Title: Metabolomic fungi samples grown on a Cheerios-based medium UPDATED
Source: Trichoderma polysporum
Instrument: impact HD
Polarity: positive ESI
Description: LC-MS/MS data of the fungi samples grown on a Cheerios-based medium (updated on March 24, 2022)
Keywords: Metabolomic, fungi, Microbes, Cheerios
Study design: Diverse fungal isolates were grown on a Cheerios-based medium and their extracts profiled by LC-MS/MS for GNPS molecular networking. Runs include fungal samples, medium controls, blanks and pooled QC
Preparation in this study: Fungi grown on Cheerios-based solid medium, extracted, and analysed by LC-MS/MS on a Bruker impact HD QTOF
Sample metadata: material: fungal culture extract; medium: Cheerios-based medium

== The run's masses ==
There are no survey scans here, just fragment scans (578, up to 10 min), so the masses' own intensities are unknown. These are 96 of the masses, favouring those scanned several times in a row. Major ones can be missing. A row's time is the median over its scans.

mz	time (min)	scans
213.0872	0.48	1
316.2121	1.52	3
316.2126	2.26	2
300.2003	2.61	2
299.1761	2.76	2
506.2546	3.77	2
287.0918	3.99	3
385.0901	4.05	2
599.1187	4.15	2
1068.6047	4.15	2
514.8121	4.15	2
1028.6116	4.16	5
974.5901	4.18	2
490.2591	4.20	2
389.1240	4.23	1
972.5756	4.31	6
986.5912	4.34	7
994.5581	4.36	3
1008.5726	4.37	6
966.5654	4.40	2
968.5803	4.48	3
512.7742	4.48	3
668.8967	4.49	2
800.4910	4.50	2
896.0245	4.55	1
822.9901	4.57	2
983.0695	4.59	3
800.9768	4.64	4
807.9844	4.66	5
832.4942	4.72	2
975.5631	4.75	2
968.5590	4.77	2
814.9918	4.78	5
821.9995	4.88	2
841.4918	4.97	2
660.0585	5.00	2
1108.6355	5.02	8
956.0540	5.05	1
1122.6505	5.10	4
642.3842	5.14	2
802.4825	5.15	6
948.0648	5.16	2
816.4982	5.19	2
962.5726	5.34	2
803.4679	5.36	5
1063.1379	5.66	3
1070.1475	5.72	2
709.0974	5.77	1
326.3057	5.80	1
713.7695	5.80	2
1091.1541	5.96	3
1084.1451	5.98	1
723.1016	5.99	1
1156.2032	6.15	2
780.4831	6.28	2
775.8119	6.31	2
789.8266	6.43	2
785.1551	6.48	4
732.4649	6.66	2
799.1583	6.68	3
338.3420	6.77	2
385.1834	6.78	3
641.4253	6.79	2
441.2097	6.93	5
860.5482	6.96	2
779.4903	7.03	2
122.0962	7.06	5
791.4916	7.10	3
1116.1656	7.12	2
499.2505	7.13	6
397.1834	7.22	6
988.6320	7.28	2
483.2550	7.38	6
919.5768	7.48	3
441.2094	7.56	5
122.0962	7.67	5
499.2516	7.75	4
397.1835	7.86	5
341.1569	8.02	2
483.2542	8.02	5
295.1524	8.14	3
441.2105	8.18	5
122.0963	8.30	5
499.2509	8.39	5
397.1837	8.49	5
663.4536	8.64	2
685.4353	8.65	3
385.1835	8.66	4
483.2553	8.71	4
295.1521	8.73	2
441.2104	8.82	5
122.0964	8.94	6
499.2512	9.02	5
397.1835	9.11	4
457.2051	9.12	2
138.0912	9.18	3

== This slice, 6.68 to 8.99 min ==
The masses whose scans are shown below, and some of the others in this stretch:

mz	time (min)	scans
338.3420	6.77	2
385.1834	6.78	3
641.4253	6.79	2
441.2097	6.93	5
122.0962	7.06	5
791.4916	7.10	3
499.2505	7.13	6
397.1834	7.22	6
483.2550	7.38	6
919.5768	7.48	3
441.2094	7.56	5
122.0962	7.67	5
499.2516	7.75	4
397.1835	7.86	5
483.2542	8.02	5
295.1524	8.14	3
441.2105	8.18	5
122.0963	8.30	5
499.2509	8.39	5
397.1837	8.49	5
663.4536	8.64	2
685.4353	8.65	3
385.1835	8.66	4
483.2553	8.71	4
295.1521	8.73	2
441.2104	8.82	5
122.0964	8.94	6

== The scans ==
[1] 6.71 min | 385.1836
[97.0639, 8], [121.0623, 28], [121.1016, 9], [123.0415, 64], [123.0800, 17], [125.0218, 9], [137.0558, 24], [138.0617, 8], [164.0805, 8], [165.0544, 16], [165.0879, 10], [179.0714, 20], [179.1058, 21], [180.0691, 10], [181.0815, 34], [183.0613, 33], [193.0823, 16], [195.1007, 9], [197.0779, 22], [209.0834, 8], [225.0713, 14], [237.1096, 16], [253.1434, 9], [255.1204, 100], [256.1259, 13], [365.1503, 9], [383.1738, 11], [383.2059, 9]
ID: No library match. No confident formula. Low-mass fragments fit 121.1016 C9H13+.

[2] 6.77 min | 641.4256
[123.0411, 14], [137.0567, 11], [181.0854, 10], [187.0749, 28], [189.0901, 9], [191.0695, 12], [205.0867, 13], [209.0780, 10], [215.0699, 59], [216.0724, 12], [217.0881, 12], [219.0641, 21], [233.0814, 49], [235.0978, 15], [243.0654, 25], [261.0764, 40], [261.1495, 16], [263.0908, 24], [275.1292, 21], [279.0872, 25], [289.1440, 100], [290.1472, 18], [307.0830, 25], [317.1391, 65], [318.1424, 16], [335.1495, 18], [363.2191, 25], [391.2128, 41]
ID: Best ion formula, uncertain: C35H61O10+. This ion alone may not settle the call. Confidence 0.68.
Assigned peaks:
- m/z 181.0854 C10H13O3+
- m/z 187.0749 C12H11O2+
- m/z 189.0901 C12H13O2+
- m/z 191.0695 C11H11O3+
- m/z 205.0867 C12H13O3+
- m/z 215.0699 C13H11O3+
- m/z 233.0814 C13H13O4+
- m/z 243.0654 C14H11O4+
- m/z 261.0764 C14H13O5+
- m/z 261.1495 C16H21O3+
- m/z 263.0908 C14H15O5+
- m/z 279.0872 C14H15O6+
- m/z 289.1440 C17H21O4+
- m/z 317.1391 C18H21O5+
- m/z 335.1495 C18H23O6+

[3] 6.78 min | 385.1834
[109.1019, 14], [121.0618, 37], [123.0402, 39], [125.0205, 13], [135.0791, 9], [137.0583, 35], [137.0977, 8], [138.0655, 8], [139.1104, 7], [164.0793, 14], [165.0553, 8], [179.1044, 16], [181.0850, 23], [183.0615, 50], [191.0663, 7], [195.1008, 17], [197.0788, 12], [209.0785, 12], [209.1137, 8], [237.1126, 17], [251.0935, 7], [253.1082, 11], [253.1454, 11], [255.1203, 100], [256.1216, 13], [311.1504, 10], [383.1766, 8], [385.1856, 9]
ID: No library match. No confident formula.

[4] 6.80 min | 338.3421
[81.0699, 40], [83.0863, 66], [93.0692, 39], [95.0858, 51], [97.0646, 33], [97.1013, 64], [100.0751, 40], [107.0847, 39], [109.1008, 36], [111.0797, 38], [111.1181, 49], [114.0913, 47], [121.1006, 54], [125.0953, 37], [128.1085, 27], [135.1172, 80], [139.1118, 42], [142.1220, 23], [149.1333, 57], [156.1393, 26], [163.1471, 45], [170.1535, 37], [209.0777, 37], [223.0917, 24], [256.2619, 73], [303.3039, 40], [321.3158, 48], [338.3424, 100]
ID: Ion C22H44NO+, likely [M+H]+ of C22H43NO; structure open. Confidence 0.94.
Assigned peaks:
- m/z 81.0699 C6H9+
- m/z 83.0863 C6H11+
- m/z 93.0692 C7H9+
- m/z 95.0858 C7H11+
- m/z 97.0646 C6H9O+
- m/z 97.1013 C7H13+
- m/z 100.0751 C5H10NO+
- m/z 107.0847 C8H11+
- m/z 109.1008 C8H13+
- m/z 111.0797 C7H11O+
- m/z 114.0913 C6H12NO+
- m/z 121.1006 C9H13+
- m/z 125.0953 C8H13O+
- m/z 135.1172 C10H15+
- m/z 139.1118 C9H15O+ loss of C13H29N
- m/z 142.1220 C8H16NO+ loss of C14H28
- m/z 149.1333 C11H17+
- m/z 156.1393 C9H18NO+ loss of C13H26
- m/z 170.1535 C10H20NO+ loss of C12H24
- m/z 303.3039 C22H39+ loss of H2O + NH3
- m/z 321.3158 C22H41O+ loss of NH3
- m/z 338.3424 C22H44NO+ (precursor)

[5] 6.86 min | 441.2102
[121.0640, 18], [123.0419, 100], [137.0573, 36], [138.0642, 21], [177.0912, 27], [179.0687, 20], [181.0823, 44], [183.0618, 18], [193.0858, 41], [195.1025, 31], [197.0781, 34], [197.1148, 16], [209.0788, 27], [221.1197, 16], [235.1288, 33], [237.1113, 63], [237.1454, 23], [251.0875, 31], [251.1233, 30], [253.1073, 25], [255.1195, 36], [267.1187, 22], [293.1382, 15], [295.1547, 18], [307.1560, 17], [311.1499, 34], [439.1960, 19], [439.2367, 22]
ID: Ion C20H34NaO9+, likely [M+Na]+ of C20H34O9; structure open. A better scan would help confirm this. Confidence 0.81.
Assigned peaks:
- m/z 121.0640 C8H9O+
- m/z 123.0419 C5H8NaO2+
- m/z 137.0573 C6H10NaO2+
- m/z 177.0912 C11H13O2+
- m/z 179.0687 C8H12NaO3+
- m/z 193.0858 C11H13O3+
- m/z 195.1025 C11H15O3+
- m/z 197.0781 C8H14NaO4+
- m/z 197.1148 C9H18NaO3+
- m/z 209.0788 C9H14NaO4+
- m/z 237.1113 C13H17O4+
- m/z 237.1454 C12H22NaO3+
- m/z 253.1073 C13H17O5+
- m/z 255.1195 C11H20NaO5+ loss of C9H14O4
- m/z 295.1547 C16H23O5+
- m/z 311.1499 C16H23O6+

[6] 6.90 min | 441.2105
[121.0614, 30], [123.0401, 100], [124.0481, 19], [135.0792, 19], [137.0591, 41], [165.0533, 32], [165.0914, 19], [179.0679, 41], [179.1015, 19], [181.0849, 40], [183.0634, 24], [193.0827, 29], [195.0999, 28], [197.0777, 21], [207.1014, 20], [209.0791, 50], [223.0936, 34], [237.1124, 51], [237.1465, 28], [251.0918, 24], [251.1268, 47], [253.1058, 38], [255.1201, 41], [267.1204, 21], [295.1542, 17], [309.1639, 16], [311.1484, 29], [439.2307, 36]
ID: Ion C20H34NaO9+, likely [M+Na]+ of C20H34O9; structure open. A better scan would help confirm this. Confidence 0.80.
Assigned peaks:
- m/z 121.0614 C6H10NaO+
- m/z 137.0591 C8H9O2+
- m/z 165.0533 C7H10NaO3+
- m/z 165.0914 C10H13O2+
- m/z 179.0679 C8H12NaO3+
- m/z 183.0634 C7H12NaO4+
- m/z 193.0827 C9H14NaO3+
- m/z 195.0999 C9H16NaO3+
- m/z 197.0777 C8H14NaO4+
- m/z 207.1014 C12H15O3+
- m/z 209.0791 C9H14NaO4+
- m/z 223.0936 C10H16NaO4+
- m/z 237.1124 C13H17O4+
- m/z 237.1465 C12H22NaO3+
- m/z 255.1201 C11H20NaO5+ loss of C9H14O4
- m/z 267.1204 C12H20NaO5+ loss of C8H14O4
- m/z 295.1542 C16H23O5+
- m/z 311.1484 C16H23O6+

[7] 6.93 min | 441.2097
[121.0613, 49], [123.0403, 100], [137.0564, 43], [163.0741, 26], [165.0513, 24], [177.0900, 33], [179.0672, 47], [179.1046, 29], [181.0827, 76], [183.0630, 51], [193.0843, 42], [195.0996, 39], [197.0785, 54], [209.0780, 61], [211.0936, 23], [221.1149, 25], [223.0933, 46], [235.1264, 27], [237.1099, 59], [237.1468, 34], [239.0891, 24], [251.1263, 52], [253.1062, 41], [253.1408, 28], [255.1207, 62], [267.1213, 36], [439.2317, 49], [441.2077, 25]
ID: Ion C20H34NaO9+, likely [M+Na]+ of C20H34O9; structure open. A better scan would help confirm this. Confidence 0.80.
Assigned peaks:
- m/z 137.0564 C6H10NaO2+
- m/z 165.0513 C7H10NaO3+
- m/z 179.0672 C8H12NaO3+
- m/z 179.1046 C9H16NaO2+
- m/z 181.0827 C8H14NaO3+
- m/z 183.0630 C7H12NaO4+
- m/z 193.0843 C9H14NaO3+
- m/z 195.0996 C9H16NaO3+
- m/z 197.0785 C8H14NaO4+
- m/z 209.0780 C9H14NaO4+
- m/z 211.0936 C9H16NaO4+
- m/z 221.1149 C11H18NaO3+
- m/z 223.0933 C10H16NaO4+
- m/z 237.1099 C11H18NaO4+
- m/z 237.1468 C12H22NaO3+
- m/z 239.0891 C10H16NaO5+
- m/z 251.1263 C12H20NaO4+ loss of C8H14O5
- m/z 253.1062 C13H17O5+
- m/z 253.1408 C12H22NaO4+ loss of C8H12O5
- m/z 255.1207 C11H20NaO5+ loss of C9H14O4
- m/z 267.1213 C12H20NaO5+ loss of C8H14O4
- m/z 441.2077 C20H34NaO9+ (precursor)

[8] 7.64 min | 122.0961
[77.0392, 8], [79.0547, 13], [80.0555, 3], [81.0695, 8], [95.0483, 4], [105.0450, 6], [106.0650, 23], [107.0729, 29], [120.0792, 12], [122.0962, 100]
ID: Ion C8H12N+, likely [M+H]+ of C8H11N; structure open. Confidence 0.89.
Assigned peaks:
- m/z 77.0392 C6H5+ loss of C2H7N
- m/z 79.0547 C6H7+ loss of C2H5N
- m/z 81.0695 C6H9+ loss of C2H3N
- m/z 106.0650 C7H8N+ loss of CH4
- m/z 107.0729 C7H9N+•
- m/z 122.0962 C8H12N+ (precursor)
Possible structures for C8H11N [M+H]+ (probability):
- 0.21 2,4,6-Trimethylpyridine, Cc1cc(C)nc(C)c1
- 0.04 3,5-Xylidine, Cc1cc(C)cc(N)c1
- 0.03 2,3-Xylidine, Cc1cccc(N)c1C
- 0.03 2,4-Dimethylaniline, Cc1ccc(N)c(C)c1
- 0.69 other

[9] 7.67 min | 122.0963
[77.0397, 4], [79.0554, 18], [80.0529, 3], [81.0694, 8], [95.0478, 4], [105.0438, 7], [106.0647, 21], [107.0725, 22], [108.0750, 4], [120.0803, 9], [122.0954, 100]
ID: Composition C8H12N+; not identified further. Confidence 0.92.
Assigned peaks:
- m/z 81.0694 C6H9+ loss of C2H3N
- m/z 106.0647 C7H8N+ loss of CH4
- m/z 107.0725 C7H9N+•
- m/z 122.0954 C8H12N+ (precursor)

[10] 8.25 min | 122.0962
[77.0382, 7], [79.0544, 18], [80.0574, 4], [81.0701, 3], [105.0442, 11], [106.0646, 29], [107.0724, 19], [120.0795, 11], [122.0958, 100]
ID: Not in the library, but it fragments like 3,5-Dimethylpyridine (Cc1cncc(C)c1) offset by +14.0157 = +CH2. Likely C8H11N, observed as [M+H]+. Suggests one more CH2 (methylated form or homolog). The scaffold is a hypothesis.
Assigned peaks:
- m/z 77.0382 C6H5+ loss of C2H7N
- m/z 79.0544 C6H7+ loss of C2H5N
- m/z 81.0701 C6H9+ loss of C2H3N
- m/z 106.0646 C7H8N+ loss of CH4
- m/z 107.0724 C7H9N+•
- m/z 122.0958 C8H12N+ (precursor)

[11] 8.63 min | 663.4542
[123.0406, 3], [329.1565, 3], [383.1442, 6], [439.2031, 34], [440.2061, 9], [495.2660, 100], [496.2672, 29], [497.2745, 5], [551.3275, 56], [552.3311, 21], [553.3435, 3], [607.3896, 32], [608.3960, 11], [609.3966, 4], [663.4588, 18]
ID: [M+H]+, C42H63O4P, CC(C)(C)c1ccc(OP(=O)(Oc2ccc(C(C)(C)C)cc2C(C)(C)C)Oc2ccc(C(C)(C)C)cc2C(C)(C)C)c(C(C)(C)C)c1, Tris(2,4-di-tert-butylphenyl)phosphate [level 2].
Assigned peaks:
- m/z 439.2031 C26H32O4P+
- m/z 495.2660 C30H40O4P+ loss of C12H24
- m/z 551.3275 C34H48O4P+ loss of C8H16
- m/z 607.3896 C38H56O4P+ loss of C4H8
- m/z 663.4588 C42H64O4P+ (precursor)

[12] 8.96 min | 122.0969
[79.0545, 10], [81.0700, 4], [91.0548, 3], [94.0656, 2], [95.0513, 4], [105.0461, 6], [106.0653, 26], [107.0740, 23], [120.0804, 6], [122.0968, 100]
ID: Ion C8H12N+, likely [M+H]+ of C8H11N; structure open. Confidence 0.99.
Assigned peaks:
- m/z 79.0545 C6H7+ loss of C2H5N
- m/z 81.0700 C6H9+ loss of C2H3N
- m/z 91.0548 C7H7+ loss of CH5N
- m/z 94.0656 C6H8N+ loss of C2H4
- m/z 106.0653 C7H8N+ loss of CH4
- m/z 107.0740 C7H9N+•
- m/z 122.0968 C8H12N+ (precursor)
Possible structures for C8H11N [M+H]+ (probability):
- 0.38 2,4,6-Trimethylpyridine, Cc1cc(C)nc(C)c1
- 0.04 2,3,6-trimethylpyridine, Cc1ccc(C)c(C)n1
- 0.58 other

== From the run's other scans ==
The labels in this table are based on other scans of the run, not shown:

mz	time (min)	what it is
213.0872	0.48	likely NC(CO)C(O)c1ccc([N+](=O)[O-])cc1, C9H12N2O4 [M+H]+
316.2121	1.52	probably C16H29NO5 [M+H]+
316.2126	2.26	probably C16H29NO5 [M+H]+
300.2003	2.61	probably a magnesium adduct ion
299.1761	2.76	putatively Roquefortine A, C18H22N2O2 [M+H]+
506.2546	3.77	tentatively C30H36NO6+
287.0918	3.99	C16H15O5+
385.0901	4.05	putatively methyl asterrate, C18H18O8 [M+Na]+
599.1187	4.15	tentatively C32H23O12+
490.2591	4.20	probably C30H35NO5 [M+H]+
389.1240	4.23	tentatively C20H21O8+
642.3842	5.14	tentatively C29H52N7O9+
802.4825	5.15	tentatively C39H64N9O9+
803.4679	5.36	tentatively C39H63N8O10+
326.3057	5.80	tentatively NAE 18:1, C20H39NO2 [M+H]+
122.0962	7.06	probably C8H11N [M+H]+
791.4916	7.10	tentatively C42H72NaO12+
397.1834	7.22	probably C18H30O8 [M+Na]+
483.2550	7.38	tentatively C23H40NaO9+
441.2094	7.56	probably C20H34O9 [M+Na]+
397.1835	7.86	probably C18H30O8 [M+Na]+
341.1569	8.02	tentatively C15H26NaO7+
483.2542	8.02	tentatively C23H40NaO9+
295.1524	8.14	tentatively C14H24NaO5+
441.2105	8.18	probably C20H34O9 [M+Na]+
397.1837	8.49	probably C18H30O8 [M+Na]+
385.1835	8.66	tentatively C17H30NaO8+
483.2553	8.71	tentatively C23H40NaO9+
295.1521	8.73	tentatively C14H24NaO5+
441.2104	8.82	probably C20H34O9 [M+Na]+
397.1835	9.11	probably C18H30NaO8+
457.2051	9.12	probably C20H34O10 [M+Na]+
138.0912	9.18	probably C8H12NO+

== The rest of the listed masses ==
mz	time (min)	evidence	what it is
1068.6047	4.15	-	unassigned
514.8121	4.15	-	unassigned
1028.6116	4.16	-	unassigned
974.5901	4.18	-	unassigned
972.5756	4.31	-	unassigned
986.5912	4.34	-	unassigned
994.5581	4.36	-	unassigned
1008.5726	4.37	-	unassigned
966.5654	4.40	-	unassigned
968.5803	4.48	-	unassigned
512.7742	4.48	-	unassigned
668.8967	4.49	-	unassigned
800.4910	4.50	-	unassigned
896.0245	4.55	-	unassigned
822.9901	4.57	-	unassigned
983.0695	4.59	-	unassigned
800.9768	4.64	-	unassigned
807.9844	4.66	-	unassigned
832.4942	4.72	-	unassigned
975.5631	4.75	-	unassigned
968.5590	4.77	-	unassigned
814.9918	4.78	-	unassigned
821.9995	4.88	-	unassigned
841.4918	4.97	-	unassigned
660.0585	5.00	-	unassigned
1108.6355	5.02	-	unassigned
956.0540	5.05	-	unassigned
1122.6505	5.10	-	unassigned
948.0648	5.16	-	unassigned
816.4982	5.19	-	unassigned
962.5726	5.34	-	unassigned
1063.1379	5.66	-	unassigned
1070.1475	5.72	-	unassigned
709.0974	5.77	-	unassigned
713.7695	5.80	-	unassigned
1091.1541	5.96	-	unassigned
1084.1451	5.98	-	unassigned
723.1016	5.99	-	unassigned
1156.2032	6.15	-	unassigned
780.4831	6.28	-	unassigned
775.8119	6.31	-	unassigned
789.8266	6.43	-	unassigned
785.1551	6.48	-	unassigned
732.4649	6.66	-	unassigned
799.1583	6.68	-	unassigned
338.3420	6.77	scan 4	probably C22H43NO [M+H]+
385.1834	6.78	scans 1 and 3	unassigned
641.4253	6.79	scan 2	tentatively C35H61O10+
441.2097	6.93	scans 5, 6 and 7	probably C20H34O9 [M+Na]+
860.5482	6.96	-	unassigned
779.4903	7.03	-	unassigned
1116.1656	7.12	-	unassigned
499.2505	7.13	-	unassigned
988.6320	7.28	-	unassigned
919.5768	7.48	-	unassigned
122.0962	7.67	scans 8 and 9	probably C8H11N [M+H]+
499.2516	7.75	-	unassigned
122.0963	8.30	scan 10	probably C8H11N [M+H]+
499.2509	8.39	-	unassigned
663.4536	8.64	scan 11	putatively Tris(2,4-di-tert-butylphenyl)phosphate, C42H63O4P [M+H]+, usually a lab contaminant
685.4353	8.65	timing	probably [M+Na]+ of the molecule that gives 663.4536 (putatively Tris(2,4-di-tert-butylphenyl)phosphate), usually a lab contaminant
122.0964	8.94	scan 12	probably C8H11N [M+H]+
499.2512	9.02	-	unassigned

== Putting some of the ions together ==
- At 8.64 min, 2 masses probably come from one molecule, putatively Tris(2,4-di-tert-butylphenyl)phosphate (C42H63O4P), usually a lab contaminant: 663.4536 [M+H]+ and 685.4353 [M+Na]+.